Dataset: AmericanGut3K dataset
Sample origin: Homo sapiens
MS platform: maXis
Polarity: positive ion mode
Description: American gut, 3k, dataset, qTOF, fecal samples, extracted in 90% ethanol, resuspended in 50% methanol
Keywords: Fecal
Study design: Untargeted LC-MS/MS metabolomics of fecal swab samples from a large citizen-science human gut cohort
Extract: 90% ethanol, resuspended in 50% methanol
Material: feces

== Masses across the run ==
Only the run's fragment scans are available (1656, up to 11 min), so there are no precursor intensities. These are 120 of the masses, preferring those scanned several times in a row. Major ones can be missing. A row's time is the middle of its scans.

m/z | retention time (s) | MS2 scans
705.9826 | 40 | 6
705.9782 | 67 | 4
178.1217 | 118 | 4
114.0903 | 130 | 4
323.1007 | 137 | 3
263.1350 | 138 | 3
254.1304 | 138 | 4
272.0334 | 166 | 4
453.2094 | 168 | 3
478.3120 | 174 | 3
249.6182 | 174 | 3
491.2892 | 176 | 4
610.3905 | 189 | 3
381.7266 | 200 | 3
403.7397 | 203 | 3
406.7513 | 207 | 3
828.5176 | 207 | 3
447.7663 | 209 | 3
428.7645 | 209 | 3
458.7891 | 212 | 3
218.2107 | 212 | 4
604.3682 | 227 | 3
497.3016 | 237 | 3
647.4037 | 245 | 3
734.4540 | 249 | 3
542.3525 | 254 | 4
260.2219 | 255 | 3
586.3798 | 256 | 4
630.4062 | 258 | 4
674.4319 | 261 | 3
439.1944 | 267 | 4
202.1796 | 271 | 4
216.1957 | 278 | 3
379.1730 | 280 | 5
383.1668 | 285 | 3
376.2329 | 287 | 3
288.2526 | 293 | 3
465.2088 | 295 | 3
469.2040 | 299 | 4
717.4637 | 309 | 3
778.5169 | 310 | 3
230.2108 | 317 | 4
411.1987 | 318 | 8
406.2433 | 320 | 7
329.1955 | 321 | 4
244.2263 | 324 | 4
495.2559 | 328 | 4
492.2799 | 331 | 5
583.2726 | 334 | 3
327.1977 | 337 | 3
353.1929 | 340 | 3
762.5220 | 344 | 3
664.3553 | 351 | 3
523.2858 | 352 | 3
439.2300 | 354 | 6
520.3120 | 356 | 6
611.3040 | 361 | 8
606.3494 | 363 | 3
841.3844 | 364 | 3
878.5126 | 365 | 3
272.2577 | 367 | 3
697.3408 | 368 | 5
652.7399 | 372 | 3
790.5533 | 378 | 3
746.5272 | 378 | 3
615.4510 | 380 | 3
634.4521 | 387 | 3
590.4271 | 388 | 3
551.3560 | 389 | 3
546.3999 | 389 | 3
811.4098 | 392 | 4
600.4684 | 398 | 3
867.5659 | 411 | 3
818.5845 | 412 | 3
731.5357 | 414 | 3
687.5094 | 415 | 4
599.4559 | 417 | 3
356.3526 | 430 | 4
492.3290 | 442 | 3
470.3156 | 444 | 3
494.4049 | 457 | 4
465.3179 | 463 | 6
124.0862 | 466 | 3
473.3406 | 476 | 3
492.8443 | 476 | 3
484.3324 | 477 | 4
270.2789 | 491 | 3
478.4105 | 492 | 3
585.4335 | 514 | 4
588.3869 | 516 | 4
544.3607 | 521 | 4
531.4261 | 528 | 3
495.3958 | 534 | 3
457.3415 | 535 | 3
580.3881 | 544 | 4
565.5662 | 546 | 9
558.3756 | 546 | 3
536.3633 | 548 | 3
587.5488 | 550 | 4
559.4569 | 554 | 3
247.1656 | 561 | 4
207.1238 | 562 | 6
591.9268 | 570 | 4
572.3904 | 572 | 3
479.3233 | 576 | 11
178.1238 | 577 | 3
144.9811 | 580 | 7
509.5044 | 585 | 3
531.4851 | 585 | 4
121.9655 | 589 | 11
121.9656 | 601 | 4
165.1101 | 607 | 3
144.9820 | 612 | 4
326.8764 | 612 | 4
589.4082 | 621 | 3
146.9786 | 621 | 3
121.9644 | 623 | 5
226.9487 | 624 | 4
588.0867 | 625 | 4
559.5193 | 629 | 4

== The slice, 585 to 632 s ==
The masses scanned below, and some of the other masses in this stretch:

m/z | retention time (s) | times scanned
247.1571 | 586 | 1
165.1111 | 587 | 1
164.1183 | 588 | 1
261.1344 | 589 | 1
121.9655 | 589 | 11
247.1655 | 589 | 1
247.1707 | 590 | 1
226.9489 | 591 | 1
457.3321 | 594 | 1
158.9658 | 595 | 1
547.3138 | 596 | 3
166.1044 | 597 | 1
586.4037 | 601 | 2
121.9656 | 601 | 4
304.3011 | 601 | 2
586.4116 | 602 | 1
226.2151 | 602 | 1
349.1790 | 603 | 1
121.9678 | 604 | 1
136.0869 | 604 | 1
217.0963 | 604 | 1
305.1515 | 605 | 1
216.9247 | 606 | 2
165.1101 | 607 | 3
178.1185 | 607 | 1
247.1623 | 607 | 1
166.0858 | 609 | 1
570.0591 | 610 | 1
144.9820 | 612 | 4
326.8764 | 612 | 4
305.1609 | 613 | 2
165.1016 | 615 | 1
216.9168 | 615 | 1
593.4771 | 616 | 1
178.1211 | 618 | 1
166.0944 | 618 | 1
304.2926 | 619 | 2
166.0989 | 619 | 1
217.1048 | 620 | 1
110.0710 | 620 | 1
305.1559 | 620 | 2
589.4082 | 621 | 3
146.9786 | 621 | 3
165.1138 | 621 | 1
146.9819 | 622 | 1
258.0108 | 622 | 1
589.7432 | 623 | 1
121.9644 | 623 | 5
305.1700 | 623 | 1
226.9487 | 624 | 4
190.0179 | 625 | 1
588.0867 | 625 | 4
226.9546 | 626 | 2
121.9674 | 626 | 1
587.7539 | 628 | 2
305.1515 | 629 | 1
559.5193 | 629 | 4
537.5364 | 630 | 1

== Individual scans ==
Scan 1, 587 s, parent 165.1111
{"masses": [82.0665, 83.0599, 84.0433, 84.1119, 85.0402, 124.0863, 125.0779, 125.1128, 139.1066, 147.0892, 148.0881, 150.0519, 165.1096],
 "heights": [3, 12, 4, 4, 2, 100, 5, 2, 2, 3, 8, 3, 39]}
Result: Ion formula probably C6H14N4Na+. The call may need more than this one scan.
Peak assignments:
  165.1096 C6H14N4Na+ (precursor)
  124.0863 C6H10N3+
  83.0599 C4H7N2+ (C2H7N2Na lost)

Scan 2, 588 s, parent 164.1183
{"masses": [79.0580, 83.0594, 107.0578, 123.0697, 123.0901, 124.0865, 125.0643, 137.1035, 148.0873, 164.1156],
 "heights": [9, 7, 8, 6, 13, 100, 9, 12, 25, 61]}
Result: Formula candidates: C9H14N3+, score 0.32. Fragments with one fitting formula: 83.0594 C4H7N2+.

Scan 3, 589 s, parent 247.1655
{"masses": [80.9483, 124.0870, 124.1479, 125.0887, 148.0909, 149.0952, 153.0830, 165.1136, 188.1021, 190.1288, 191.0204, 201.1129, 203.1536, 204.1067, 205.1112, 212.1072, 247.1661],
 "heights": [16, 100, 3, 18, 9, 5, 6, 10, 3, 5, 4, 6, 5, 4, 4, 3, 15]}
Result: The ion is C12H19N6+. This scan alone may not settle the call.
Peak assignments:
  247.1661 C12H19N6+ (precursor)
  201.1129 C11H13N4+ (CH6N2 lost)
  165.1136 C8H13N4+ (C4H6N2 lost)
  124.0870 C6H10N3+

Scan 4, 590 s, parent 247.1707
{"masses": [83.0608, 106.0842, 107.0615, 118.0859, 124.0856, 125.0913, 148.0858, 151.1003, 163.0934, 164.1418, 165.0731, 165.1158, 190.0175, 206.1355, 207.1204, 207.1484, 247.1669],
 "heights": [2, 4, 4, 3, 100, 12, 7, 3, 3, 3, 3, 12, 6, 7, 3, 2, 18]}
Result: Ion formula probably C16H23O2+. This scan alone may not settle the call. Much of the strong signal is not assigned to this ion.

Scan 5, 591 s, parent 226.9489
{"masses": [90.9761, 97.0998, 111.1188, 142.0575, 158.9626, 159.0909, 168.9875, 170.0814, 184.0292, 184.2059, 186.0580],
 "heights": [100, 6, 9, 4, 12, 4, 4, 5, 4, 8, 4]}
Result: Reads as salt cluster ion. This scan alone may not settle the call.

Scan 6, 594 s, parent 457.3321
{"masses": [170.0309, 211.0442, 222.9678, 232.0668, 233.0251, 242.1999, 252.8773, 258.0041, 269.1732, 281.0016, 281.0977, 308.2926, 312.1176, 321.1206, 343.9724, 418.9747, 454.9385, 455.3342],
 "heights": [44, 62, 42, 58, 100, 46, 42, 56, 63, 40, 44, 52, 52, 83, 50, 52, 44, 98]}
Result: Ion formula probably C29H45O4+. This scan alone may not settle the call.

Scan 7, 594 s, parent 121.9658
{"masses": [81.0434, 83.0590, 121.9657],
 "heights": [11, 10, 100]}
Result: Reads as inorganic or metal-containing ion. This scan alone may not settle the call.

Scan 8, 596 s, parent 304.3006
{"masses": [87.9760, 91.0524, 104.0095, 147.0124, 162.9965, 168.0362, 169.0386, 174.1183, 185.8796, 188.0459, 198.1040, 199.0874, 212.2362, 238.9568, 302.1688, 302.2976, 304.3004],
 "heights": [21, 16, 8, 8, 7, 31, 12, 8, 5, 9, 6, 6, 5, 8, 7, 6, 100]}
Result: Ion formula probably C21H38N+. This scan alone may not settle the call.

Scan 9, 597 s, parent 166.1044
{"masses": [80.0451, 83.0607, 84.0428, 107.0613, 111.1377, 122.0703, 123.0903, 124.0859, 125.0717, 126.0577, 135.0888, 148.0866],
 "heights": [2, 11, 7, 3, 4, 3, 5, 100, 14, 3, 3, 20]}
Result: No annotation.

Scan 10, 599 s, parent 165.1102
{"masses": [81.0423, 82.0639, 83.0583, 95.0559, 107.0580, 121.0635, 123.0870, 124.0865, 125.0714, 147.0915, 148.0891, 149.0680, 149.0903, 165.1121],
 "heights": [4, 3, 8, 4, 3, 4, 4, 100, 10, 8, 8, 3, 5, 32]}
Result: No annotation.

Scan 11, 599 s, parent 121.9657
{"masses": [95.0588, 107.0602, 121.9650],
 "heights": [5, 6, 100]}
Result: Reads as inorganic or metal-containing ion. This scan alone may not settle the call.

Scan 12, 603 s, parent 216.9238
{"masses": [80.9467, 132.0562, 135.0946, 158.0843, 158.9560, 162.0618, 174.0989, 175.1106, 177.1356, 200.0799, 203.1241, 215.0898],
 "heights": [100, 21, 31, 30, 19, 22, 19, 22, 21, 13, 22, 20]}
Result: Probably not a sample metabolite as such: salt cluster ion, C2H2O4ClNa4+. This scan alone may not settle the call.

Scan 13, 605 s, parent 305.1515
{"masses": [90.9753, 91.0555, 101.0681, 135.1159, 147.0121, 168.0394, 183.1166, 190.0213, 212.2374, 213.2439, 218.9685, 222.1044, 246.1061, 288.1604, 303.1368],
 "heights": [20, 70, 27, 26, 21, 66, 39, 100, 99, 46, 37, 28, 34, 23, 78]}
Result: Fragments with one fitting formula: 135.1159 C10H15+.

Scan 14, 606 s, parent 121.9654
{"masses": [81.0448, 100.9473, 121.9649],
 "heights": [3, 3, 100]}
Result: Reads as inorganic or metal-containing ion. This scan alone may not settle the call.

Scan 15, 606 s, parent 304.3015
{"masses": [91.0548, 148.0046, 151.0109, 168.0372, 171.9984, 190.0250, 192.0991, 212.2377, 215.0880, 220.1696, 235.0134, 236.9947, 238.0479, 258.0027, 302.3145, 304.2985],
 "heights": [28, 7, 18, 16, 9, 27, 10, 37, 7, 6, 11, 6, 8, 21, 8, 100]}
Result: Ion formula probably C21H38N+. This scan alone may not settle the call.

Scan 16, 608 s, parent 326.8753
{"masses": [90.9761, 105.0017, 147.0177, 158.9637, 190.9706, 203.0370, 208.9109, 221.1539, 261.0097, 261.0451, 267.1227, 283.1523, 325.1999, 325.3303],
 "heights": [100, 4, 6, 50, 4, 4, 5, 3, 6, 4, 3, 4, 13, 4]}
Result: Probably not a sample metabolite as such: salt cluster ion, C2H6O6Cl2Na4K+.

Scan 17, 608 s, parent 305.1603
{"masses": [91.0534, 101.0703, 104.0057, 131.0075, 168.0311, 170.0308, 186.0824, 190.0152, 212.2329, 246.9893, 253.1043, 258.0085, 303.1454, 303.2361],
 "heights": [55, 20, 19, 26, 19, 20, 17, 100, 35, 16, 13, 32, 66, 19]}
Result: Fragments with one fitting formula: 101.0703 C4H9N2O+, 91.0534 C7H7+.

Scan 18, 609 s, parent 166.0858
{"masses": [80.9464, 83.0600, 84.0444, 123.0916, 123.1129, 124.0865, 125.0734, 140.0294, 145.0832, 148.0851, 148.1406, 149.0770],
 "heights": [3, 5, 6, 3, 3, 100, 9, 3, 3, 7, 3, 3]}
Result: Ion formula probably C9H12NO2+. This scan alone may not settle the call.

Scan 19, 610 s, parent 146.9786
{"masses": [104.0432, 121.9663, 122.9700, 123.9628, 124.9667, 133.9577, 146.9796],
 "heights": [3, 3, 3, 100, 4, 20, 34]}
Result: Reads as inorganic or metal-containing ion.

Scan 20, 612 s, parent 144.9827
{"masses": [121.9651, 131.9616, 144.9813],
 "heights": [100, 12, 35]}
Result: Reads as inorganic or metal-containing ion.

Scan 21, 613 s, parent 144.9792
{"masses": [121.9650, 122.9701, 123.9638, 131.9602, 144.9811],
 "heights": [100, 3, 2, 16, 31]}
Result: Reads as inorganic or metal-containing ion.

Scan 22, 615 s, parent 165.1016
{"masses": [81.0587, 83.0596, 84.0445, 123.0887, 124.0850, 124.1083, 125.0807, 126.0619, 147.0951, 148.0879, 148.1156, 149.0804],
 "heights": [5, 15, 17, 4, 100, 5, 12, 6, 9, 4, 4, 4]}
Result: Fragments with one fitting formula: 84.0445 C4H6NO+, 83.0596 C4H7N2+.

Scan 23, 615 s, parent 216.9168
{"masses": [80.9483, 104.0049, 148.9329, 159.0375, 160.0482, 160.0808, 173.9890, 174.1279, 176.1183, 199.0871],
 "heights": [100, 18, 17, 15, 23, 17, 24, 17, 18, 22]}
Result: Reads as inorganic or metal-containing ion. This scan alone may not settle the call.

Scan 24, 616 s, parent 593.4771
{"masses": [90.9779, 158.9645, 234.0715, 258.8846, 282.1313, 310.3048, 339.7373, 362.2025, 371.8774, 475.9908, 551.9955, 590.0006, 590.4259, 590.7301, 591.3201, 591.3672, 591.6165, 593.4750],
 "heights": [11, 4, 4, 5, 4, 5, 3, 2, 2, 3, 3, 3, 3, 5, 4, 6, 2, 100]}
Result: Ion formula probably C36H65O6+. This scan alone may not settle the call.

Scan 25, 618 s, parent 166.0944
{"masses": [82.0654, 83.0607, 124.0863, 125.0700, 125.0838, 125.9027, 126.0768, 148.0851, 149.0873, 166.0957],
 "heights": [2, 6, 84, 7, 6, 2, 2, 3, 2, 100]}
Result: Fragments with one fitting formula: 124.0863 C6H10N3+, 83.0607 C4H7N2+.

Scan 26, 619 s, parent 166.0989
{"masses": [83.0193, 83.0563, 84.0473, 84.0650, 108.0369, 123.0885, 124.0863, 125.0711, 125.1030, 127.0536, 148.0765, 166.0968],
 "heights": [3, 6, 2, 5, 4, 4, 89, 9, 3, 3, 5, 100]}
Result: Fragments with one fitting formula: 125.0711 C6H9N2O+.

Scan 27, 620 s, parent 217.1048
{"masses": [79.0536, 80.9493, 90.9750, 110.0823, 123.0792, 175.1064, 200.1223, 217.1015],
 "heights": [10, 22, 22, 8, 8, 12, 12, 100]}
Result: Reads as inorganic or metal-containing ion. This scan alone may not settle the call.

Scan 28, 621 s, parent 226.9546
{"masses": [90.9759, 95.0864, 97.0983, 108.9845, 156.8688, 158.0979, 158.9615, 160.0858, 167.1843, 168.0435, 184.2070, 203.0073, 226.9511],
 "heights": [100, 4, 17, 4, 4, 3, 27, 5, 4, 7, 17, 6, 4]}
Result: Reads as salt cluster ion. This scan alone may not settle the call.

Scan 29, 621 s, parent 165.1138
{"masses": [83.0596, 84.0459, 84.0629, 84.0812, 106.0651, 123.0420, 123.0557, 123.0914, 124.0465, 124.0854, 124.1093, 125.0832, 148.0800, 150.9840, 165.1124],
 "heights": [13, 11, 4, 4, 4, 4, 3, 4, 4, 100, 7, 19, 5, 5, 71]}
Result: The ion is C8H13N4+. This scan alone may not settle the call. Much of the strong signal is not assigned to this ion.

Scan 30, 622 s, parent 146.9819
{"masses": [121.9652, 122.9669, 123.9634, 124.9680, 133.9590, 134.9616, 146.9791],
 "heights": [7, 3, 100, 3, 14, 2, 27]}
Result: Reads as inorganic or metal-containing ion.

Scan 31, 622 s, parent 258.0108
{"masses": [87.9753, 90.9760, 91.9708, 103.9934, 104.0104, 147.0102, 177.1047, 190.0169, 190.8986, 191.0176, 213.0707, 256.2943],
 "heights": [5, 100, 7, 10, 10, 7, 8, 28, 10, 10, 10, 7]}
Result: Reads as inorganic or metal-containing ion.

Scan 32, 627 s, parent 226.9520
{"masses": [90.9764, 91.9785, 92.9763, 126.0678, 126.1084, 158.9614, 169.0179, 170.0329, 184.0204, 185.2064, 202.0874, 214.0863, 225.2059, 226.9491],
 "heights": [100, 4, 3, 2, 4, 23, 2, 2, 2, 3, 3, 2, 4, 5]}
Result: Reads as salt cluster ion.

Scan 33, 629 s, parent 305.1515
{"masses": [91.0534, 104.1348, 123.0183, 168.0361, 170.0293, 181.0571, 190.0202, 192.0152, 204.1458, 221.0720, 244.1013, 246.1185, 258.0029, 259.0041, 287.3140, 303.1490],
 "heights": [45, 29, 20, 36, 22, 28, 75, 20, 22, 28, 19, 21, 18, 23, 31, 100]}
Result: Fragments with one fitting formula: 91.0534 C7H7+.

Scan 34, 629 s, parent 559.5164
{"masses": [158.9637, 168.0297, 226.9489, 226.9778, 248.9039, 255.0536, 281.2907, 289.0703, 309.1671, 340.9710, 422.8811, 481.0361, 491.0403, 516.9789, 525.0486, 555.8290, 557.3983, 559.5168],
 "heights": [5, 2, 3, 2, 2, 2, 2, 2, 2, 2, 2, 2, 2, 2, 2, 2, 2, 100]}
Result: Ion formula probably C34H68N2NaO2+. This ion alone may not settle the call.

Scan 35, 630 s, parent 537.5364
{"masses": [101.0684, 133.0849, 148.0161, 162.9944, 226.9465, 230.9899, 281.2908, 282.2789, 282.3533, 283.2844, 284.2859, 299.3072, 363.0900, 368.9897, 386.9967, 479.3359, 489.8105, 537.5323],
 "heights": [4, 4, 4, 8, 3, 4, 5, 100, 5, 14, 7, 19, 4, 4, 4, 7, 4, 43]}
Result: C34H69N2O2+; most likely C34H68N2O2 as [M+H]+. No structure assigned.
Chance of each structure for C34H68N2O2 [M+H]+:
  N-[2-(hexadecanoylamino)ethyl]hexadecanamide, CCCCCCCCCCCCCCCC(=O)NCCNC(=O)CCCCCCCCCCCCCCC: 0.38
  2-hexyl-N-[2-(2-hexyldecanoylamino)ethyl]decanamide, CCCCCCCCC(CCCCCC)C(=O)NCCNC(=O)C(CCCCCC)CCCCCCCC: 0.03
  not listed: 0.59
Peak assignments:
  537.5323 C34H69N2O2+ (precursor)
  282.2789 C18H36NO+

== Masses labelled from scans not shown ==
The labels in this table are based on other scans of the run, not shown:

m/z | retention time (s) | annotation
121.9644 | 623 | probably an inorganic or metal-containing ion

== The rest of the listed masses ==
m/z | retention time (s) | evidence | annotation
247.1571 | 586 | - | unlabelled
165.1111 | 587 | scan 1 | tentatively C6H14N4Na+
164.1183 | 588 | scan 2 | unlabelled
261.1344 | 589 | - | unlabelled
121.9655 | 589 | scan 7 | probably an inorganic or metal-containing ion
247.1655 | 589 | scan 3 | probably C12H19N6+
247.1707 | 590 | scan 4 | tentatively C16H23O2+ (the spectrum may be mixed)
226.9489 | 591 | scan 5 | probably a salt cluster ion
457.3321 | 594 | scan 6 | tentatively C29H45O4+
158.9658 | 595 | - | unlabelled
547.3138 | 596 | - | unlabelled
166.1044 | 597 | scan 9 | unlabelled
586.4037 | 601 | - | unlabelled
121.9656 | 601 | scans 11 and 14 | probably an inorganic or metal-containing ion
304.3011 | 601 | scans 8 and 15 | tentatively C21H38N+
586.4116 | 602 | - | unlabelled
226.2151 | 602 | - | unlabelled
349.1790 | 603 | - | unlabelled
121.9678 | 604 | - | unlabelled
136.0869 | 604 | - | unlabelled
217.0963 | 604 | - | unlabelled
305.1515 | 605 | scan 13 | unlabelled
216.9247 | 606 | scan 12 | probably a salt cluster ion
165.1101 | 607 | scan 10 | unlabelled
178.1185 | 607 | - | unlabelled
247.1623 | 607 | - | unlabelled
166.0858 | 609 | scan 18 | tentatively C9H12NO2+
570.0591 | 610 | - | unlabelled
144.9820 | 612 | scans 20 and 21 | probably an inorganic or metal-containing ion
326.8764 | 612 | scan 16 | probably a salt cluster ion
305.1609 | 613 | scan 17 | unlabelled
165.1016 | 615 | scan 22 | unlabelled
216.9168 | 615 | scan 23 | probably an inorganic or metal-containing ion
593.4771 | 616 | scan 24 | tentatively C36H65O6+
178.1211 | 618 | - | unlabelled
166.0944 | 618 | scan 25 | unlabelled
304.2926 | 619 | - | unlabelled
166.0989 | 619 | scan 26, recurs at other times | unlabelled (perhaps background, or a peak's tail)
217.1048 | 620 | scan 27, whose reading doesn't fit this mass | unlabelled
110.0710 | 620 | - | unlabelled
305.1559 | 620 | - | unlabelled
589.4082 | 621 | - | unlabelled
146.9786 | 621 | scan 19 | probably an inorganic or metal-containing ion
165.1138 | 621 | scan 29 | probably C8H13N4+ (the spectrum may be mixed)
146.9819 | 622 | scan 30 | probably an inorganic or metal-containing ion
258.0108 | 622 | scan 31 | probably an inorganic or metal-containing ion
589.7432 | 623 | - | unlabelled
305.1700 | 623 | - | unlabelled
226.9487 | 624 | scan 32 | probably a salt cluster ion
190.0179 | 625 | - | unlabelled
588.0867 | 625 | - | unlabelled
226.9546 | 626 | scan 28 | probably a salt cluster ion
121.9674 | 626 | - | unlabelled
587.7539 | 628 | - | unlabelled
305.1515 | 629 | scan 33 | unlabelled
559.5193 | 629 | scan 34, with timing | probably [M+Na]+ of the molecule that gives 537.5364 (C34H68N2O2)
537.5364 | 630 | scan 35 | probably C34H68N2O2 [M+H]+

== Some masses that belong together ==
- At 630 s, 2 masses probably come from one molecule, C34H68N2O2: 537.5364 [M+H]+ and 559.5193 [M+Na]+.